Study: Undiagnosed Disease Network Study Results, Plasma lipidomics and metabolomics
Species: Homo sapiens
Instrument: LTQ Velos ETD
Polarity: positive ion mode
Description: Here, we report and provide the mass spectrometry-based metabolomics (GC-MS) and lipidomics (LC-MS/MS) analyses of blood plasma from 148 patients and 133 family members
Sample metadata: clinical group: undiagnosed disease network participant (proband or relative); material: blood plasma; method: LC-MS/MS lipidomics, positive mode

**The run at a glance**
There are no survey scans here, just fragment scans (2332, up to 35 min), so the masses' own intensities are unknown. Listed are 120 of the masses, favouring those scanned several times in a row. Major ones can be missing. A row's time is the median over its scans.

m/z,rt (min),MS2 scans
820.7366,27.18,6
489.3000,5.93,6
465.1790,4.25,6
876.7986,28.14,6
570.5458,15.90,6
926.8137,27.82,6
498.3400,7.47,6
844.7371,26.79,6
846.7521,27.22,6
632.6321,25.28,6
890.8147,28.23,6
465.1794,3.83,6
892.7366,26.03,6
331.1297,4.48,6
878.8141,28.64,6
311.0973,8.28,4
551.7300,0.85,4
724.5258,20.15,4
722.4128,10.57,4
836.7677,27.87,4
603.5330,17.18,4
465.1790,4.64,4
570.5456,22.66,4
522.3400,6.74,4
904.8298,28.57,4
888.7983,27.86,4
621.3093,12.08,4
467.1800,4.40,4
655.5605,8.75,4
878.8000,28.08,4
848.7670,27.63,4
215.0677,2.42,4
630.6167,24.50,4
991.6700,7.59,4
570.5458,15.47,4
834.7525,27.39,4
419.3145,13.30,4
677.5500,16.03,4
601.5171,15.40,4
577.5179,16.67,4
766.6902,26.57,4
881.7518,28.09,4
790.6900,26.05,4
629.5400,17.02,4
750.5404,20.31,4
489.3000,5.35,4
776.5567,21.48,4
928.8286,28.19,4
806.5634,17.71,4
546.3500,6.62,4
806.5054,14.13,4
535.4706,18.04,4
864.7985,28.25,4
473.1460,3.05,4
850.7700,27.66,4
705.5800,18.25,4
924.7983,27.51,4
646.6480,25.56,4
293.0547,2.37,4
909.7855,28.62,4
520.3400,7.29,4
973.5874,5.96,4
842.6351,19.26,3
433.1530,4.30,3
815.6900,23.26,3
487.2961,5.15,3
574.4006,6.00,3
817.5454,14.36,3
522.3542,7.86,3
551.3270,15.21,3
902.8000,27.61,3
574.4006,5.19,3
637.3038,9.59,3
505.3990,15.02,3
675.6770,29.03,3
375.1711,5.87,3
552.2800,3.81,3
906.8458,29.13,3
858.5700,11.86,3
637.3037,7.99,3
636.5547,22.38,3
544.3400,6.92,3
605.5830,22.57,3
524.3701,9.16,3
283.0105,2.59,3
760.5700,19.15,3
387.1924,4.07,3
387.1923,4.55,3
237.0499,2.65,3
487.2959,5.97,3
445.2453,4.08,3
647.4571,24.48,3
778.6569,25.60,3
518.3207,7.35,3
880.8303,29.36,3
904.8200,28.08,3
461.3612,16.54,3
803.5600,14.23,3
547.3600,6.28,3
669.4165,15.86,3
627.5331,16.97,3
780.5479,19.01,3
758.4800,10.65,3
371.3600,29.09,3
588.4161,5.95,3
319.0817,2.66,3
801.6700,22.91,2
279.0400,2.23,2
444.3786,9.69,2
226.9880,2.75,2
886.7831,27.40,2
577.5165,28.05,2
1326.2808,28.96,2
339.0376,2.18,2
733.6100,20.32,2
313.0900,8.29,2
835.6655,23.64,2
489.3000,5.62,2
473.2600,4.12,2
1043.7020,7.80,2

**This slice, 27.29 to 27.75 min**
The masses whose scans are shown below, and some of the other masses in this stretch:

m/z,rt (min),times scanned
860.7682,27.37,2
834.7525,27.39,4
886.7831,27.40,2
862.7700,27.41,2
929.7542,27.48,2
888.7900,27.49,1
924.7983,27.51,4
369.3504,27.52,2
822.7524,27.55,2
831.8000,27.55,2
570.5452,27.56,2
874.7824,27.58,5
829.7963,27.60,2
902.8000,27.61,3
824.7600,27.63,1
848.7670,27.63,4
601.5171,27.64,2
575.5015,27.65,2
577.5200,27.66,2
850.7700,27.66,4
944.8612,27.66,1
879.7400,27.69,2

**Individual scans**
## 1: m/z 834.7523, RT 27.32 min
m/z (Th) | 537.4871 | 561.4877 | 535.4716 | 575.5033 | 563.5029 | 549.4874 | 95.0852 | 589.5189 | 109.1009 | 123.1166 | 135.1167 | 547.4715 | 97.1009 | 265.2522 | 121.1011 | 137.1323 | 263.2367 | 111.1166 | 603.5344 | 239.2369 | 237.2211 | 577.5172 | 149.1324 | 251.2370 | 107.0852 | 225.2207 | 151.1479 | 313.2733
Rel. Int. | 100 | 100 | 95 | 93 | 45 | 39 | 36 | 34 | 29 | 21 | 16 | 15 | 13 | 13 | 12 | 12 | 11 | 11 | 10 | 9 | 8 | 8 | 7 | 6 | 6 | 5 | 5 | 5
[M+NH4]+ of TG 49:2, C52H96O6 (rule-based lipid annotation).
Fragment ions: m/z 95.0852 C7H11+; m/z 97.1009 C7H13+; m/z 107.0852 C8H11+; m/z 109.1009 C8H13+; m/z 111.1166 C8H15+; m/z 121.1011 C9H13+; m/z 123.1166 C9H15+; m/z 135.1167 C10H15+; m/z 137.1323 C10H17+; m/z 149.1324 C11H17+; m/z 151.1479 C11H19+; m/z 225.2207 C15H29O+; m/z 237.2211 C16H29O+; m/z 239.2369 C16H31O+; m/z 251.2370 C17H31O+; m/z 263.2367 C18H31O+; m/z 265.2522 C18H33O+; m/z 313.2733 C19H37O3+; m/z 535.4716 C34H63O4+; m/z 537.4871 C34H65O4+; m/z 547.4715 C35H63O4+; m/z 549.4874 C35H65O4+; m/z 561.4877 C36H65O4+; m/z 563.5029 C36H67O4+; m/z 575.5033 C37H67O4+; m/z 577.5172 C37H69O4+; m/z 589.5189 C38H69O4+; m/z 603.5344 C39H71O4+

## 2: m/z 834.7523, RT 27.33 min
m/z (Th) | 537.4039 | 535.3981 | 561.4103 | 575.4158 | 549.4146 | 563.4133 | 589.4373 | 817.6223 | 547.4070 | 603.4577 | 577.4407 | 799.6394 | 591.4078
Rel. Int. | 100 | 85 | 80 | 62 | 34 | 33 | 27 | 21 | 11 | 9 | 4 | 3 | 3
The ion is C52H100NO6+. A better scan would help confirm this. Much of the strong signal is not assigned to this ion.

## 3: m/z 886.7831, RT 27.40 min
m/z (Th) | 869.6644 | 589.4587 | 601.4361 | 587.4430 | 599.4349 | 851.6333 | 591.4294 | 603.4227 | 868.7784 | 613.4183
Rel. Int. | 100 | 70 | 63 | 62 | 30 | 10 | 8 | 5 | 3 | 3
Tentative composition C56H104NO6+. Much of the strong signal is not assigned to this ion.

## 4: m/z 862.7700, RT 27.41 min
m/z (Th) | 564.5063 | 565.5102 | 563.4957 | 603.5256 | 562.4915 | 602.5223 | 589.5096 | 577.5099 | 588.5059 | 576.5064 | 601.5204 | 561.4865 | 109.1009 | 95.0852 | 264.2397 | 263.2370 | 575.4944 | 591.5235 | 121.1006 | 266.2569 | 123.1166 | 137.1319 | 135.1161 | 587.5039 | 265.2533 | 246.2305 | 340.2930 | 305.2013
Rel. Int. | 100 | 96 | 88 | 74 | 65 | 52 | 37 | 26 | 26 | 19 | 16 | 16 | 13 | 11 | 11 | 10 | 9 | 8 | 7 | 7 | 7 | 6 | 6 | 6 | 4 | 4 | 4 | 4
Tentative composition C54H102NO6+. The selected precursor is its M+2 isotope peak.

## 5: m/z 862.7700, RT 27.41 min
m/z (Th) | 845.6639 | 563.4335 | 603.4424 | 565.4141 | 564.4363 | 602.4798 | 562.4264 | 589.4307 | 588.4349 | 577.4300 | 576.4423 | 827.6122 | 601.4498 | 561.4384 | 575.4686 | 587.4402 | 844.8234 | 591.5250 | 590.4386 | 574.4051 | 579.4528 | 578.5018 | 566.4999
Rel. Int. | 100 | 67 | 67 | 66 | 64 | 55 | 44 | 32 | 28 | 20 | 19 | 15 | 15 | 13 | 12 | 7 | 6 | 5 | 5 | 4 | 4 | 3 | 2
Tentative composition C54H102NO6+. The selected precursor is its M+2 isotope peak.

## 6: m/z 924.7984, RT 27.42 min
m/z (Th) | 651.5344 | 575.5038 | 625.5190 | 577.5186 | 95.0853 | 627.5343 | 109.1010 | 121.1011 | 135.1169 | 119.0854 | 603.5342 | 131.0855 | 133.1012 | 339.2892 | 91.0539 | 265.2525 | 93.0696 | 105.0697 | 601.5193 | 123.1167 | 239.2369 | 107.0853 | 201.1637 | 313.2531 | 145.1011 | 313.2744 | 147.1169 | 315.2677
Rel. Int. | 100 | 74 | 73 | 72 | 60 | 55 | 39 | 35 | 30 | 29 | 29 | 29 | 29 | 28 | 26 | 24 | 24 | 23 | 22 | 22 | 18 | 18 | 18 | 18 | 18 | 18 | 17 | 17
Lipid: TG 56:6 (C59H102O6, [M+NH4]+).
Fragment ions: m/z 91.0539 C7H7+; m/z 93.0696 C7H9+; m/z 95.0853 C7H11+; m/z 105.0697 C8H9+; m/z 107.0853 C8H11+; m/z 109.1010 C8H13+; m/z 119.0854 C9H11+; m/z 121.1011 C9H13+; m/z 123.1167 C9H15+; m/z 131.0855 C10H11+; m/z 133.1012 C10H13+; m/z 135.1169 C10H15+; m/z 145.1011 C11H13+; m/z 147.1169 C11H15+; m/z 201.1637 C15H21+; m/z 239.2369 C16H31O+; m/z 265.2525 C18H33O+; m/z 313.2531 C22H33O+; m/z 313.2744 C19H37O3+; m/z 315.2677 C22H35O+; m/z 339.2892 C21H39O3+; m/z 575.5038 C37H67O4+; m/z 577.5186 C37H69O4+; m/z 601.5193 C39H69O4+; m/z 603.5342 C39H71O4+; m/z 625.5190 C41H69O4+; m/z 627.5343 C41H71O4+; m/z 651.5344 C43H71O4+

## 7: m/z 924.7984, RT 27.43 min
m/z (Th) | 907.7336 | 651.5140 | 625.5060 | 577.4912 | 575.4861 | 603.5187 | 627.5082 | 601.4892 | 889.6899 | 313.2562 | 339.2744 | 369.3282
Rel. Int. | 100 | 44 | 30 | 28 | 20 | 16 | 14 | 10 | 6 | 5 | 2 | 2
Tentative composition C59H106NO6+. Much of the strong signal is not assigned to this ion.

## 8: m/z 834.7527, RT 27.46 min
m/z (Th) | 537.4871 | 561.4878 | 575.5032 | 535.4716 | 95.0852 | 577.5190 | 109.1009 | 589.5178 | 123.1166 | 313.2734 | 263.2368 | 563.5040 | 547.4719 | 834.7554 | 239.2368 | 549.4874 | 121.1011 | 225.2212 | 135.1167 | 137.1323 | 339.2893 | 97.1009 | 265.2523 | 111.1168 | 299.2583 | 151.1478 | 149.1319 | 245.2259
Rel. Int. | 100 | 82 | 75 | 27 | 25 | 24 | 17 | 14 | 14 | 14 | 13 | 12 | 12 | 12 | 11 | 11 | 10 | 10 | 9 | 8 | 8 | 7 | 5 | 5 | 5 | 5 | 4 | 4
Lipid: TG 49:2 (C52H96O6, [M+NH4]+).
Fragment ions: m/z 95.0852 C7H11+; m/z 97.1009 C7H13+; m/z 109.1009 C8H13+; m/z 111.1168 C8H15+; m/z 121.1011 C9H13+; m/z 123.1166 C9H15+; m/z 135.1167 C10H15+; m/z 137.1323 C10H17+; m/z 151.1478 C11H19+; m/z 225.2212 C15H29O+; m/z 239.2368 C16H31O+; m/z 263.2368 C18H31O+; m/z 265.2523 C18H33O+; m/z 299.2583 C18H35O3+; m/z 313.2734 C19H37O3+; m/z 339.2893 C21H39O3+; m/z 535.4716 C34H63O4+; m/z 537.4871 C34H65O4+; m/z 547.4719 C35H63O4+; m/z 549.4874 C35H65O4+; m/z 561.4878 C36H65O4+; m/z 563.5040 C36H67O4+; m/z 575.5032 C37H67O4+; m/z 577.5190 C37H69O4+; m/z 589.5178 C38H69O4+; m/z 834.7554 C52H100NO6+ precursor

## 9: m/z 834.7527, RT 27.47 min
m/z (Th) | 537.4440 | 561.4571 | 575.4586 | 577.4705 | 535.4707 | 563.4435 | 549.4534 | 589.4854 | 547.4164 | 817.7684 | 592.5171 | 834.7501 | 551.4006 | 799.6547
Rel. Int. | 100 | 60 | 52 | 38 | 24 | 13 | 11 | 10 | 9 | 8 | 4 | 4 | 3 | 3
The ion is C52H100NO6+. A better scan would help confirm this.

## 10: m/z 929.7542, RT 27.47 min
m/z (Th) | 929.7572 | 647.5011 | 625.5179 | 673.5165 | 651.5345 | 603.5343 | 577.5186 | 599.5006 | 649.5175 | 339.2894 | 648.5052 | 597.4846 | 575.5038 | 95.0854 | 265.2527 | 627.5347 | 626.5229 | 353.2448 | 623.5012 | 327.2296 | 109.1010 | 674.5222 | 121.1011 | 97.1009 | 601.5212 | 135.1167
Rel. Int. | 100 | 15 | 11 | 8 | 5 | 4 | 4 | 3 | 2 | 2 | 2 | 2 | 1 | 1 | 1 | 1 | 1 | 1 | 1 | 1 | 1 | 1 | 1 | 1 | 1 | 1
Elutes with scan 6, and together they fit one molecule, C59H102O6, as [M+NH4]+ there and [M+Na]+ here. The ion is then C59H102NaO6+.
Fragment ions: m/z 95.0854 C7H11+; m/z 109.1010 C8H13+; m/z 121.1011 C9H13+; m/z 265.2527 C18H33O+; m/z 327.2296 C20H32NaO2+; m/z 339.2894 C21H39O3+; m/z 353.2448 C22H34NaO2+; m/z 575.5038 C37H67O4+; m/z 577.5186 C37H69O4+; m/z 603.5343 C39H71O4+; m/z 627.5347 C41H71O4+; m/z 651.5345 C43H71O4+; m/z 673.5165 C43H70NaO4+; m/z 929.7572 C59H102NaO6+ precursor

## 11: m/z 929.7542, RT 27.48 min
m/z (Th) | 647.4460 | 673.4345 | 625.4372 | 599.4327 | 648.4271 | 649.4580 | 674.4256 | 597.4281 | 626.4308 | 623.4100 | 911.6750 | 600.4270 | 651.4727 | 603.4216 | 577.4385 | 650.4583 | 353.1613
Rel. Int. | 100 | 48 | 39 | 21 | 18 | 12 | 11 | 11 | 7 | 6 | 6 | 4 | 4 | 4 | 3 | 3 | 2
Appears at about the same time as scan 6, and the two masses fit one molecule, C59H102O6, as [M+NH4]+ there and [M+Na]+ here. The ion is then C59H102NaO6+.

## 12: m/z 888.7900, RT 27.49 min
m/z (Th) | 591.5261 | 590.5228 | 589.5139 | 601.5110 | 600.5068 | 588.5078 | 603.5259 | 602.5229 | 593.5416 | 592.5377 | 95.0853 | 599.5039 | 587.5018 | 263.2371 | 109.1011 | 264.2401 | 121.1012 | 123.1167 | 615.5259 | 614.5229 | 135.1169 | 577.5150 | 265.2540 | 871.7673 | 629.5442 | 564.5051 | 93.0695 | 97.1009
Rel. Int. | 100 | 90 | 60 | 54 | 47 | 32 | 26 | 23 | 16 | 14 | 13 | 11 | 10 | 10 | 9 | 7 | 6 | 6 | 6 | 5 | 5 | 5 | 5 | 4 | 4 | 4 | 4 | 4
Tentative composition C56H104NO6+. The selected precursor is its M+2 isotope peak.

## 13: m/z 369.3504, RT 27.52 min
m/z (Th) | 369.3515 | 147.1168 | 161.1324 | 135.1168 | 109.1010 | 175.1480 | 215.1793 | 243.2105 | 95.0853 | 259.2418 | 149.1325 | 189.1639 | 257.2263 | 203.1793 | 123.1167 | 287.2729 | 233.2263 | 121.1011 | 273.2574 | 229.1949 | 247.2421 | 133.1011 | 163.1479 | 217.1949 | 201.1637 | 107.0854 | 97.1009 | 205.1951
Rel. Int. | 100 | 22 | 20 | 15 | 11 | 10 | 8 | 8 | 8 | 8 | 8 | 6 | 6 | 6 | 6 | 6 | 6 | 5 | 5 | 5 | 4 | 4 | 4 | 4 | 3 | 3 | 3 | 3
The ion is C27H45+.
Fragment ions: m/z 95.0853 C7H11+; m/z 97.1009 C7H13+; m/z 107.0854 C8H11+; m/z 109.1010 C8H13+; m/z 121.1011 C9H13+; m/z 123.1167 C9H15+; m/z 133.1011 C10H13+; m/z 135.1168 C10H15+; m/z 147.1168 C11H15+; m/z 149.1325 C11H17+; m/z 161.1324 C12H17+; m/z 163.1479 C12H19+; m/z 175.1480 C13H19+; m/z 189.1639 C14H21+; m/z 201.1637 C15H21+; m/z 203.1793 C15H23+; m/z 205.1951 C15H25+; m/z 215.1793 C16H23+; m/z 217.1949 C16H25+; m/z 229.1949 C17H25+; m/z 233.2263 C17H29+; m/z 243.2105 C18H27+; m/z 247.2421 C18H31+; m/z 257.2263 C19H29+; m/z 259.2418 C19H31+; m/z 273.2574 C20H33+ (C7H12 lost); m/z 287.2729 C21H35+ (C6H10 lost); m/z 369.3515 C27H45+ precursor

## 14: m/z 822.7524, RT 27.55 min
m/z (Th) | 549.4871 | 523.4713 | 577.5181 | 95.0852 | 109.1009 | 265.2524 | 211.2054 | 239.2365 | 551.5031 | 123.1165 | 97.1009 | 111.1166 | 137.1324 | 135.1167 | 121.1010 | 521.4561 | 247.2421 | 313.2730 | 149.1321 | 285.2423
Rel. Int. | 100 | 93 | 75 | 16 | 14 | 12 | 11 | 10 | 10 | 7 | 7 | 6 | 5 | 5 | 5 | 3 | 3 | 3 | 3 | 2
triacylglycerol; TG 48:1; C51H96O6; [M+NH4]+.
Fragment ions: m/z 95.0852 C7H11+; m/z 97.1009 C7H13+; m/z 109.1009 C8H13+; m/z 111.1166 C8H15+; m/z 121.1010 C9H13+; m/z 123.1165 C9H15+; m/z 135.1167 C10H15+; m/z 137.1324 C10H17+; m/z 211.2054 C14H27O+; m/z 239.2365 C16H31O+; m/z 265.2524 C18H33O+; m/z 523.4713 C33H63O4+; m/z 549.4871 C35H65O4+; m/z 551.5031 C35H67O4+; m/z 577.5181 C37H69O4+

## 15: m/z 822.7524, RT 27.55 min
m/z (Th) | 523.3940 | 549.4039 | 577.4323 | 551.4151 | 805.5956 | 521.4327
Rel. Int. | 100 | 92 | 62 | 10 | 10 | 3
The ion is C51H100NO6+. A better scan would help confirm this. Much of the strong signal is not assigned to this ion.

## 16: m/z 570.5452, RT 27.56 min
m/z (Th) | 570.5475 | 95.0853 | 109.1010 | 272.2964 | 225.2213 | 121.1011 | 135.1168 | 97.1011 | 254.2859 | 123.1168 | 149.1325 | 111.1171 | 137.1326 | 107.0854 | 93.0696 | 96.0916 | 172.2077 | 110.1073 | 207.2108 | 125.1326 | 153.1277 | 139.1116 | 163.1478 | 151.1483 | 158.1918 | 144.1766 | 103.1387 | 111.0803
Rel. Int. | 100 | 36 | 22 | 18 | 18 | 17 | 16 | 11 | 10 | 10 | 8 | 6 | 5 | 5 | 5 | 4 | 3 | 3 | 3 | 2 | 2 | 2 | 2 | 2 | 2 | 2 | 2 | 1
Tentative composition C35H72NO4+. A better scan would help confirm this.
Fragment ions: m/z 93.0696 C7H9+; m/z 95.0853 C7H11+; m/z 97.1011 C7H13+; m/z 107.0854 C8H11+; m/z 109.1010 C8H13+; m/z 111.0803 C7H11O+; m/z 111.1171 C8H15+; m/z 121.1011 C9H13+; m/z 123.1168 C9H15+; m/z 125.1326 C9H17+; m/z 135.1168 C10H15+; m/z 137.1326 C10H17+; m/z 139.1116 C9H15O+; m/z 149.1325 C11H17+; m/z 151.1483 C11H19+; m/z 153.1277 C10H17O+; m/z 163.1478 C12H19+; m/z 207.2108 C15H27+; m/z 225.2213 C15H29O+; m/z 570.5475 C35H72NO4+ precursor

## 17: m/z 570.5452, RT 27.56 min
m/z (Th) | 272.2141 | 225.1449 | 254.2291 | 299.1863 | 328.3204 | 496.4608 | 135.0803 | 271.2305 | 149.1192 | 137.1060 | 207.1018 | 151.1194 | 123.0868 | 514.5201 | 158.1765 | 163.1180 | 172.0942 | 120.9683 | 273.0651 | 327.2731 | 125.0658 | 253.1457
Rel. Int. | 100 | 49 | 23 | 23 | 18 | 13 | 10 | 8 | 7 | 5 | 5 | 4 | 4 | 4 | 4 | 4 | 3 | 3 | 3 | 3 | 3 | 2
Tentative composition C35H72NO4+. A better scan would help confirm this.

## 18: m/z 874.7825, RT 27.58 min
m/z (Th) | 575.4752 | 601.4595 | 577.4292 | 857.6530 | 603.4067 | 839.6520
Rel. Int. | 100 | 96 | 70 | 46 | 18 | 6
Tentative composition C55H104NO6+. Much of the strong signal is not assigned to this ion.

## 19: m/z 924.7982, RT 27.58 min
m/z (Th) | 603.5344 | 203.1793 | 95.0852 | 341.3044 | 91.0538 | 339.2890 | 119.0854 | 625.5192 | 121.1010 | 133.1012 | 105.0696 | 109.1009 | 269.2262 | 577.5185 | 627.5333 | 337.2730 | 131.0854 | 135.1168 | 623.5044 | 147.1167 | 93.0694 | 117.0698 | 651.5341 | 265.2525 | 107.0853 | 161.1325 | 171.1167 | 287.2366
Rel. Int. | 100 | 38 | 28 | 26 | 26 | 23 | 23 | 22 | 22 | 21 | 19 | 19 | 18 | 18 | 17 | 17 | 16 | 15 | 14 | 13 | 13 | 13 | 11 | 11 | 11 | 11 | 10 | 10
triacylglycerol; TG 56:6; C59H102O6; [M+NH4]+.
Fragment ions: m/z 91.0538 C7H7+; m/z 93.0694 C7H9+; m/z 95.0852 C7H11+; m/z 105.0696 C8H9+; m/z 107.0853 C8H11+; m/z 109.1009 C8H13+; m/z 117.0698 C9H9+; m/z 119.0854 C9H11+; m/z 121.1010 C9H13+; m/z 131.0854 C10H11+; m/z 133.1012 C10H13+; m/z 135.1168 C10H15+; m/z 147.1167 C11H15+; m/z 161.1325 C12H17+; m/z 171.1167 C13H15+; m/z 203.1793 C15H23+; m/z 265.2525 C18H33O+; m/z 269.2262 C20H29+; m/z 287.2366 C20H31O+; m/z 337.2730 C21H37O3+; m/z 339.2890 C21H39O3+; m/z 341.3044 C21H41O3+; m/z 577.5185 C37H69O4+; m/z 603.5344 C39H71O4+; m/z 623.5044 C41H67O4+; m/z 625.5192 C41H69O4+; m/z 627.5333 C41H71O4+; m/z 651.5341 C43H71O4+

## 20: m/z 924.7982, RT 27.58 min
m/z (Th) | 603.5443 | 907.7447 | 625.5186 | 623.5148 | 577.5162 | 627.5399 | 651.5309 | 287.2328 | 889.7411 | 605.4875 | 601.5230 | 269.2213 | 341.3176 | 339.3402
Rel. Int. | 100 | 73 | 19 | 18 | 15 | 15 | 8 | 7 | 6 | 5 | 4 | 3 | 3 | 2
The ion is C59H106NO6+.
Fragment ions: m/z 577.5162 C37H69O4+; m/z 625.5186 C41H69O4+; m/z 651.5309 C43H71O4+

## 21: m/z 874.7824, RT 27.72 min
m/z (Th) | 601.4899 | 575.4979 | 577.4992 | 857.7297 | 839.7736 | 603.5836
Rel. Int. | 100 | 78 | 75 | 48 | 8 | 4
Tentative composition C55H104NO6+. Much of the strong signal is not assigned to this ion.

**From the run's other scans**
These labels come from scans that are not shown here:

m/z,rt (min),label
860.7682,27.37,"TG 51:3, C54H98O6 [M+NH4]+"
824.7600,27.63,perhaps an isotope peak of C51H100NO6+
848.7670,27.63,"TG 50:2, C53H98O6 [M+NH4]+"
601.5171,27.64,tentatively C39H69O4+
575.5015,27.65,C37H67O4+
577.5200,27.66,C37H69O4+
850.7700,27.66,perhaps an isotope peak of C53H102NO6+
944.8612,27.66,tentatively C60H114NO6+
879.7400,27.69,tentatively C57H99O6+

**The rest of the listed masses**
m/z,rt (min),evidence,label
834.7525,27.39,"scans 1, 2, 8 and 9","TG 49:2, C52H96O6 [M+NH4]+"
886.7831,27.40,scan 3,tentatively C56H104NO6+ (the spectrum may be mixed)
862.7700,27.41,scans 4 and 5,perhaps an isotope peak of C54H102NO6+
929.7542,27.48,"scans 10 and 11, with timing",probably [M+Na]+ of the molecule that gives 924.7983 (TG 56:6)
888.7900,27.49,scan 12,perhaps an isotope peak of C56H104NO6+
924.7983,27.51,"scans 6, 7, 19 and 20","TG 56:6, C59H102O6 [M+NH4]+"
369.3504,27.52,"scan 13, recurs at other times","C27H45+ (perhaps background, or a peak's tail)"
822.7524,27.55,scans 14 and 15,"TG 48:1, C51H96O6 [M+NH4]+"
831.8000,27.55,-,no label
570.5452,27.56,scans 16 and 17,tentatively C35H72NO4+
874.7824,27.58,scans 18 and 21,tentatively C55H104NO6+ (the spectrum may be mixed)
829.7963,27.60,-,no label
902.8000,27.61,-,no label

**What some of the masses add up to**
- At 27.51 min, 2 masses probably come from one molecule, TG 56:6 (C59H102O6): 924.7983 [M+NH4]+ and 929.7542 [M+Na]+.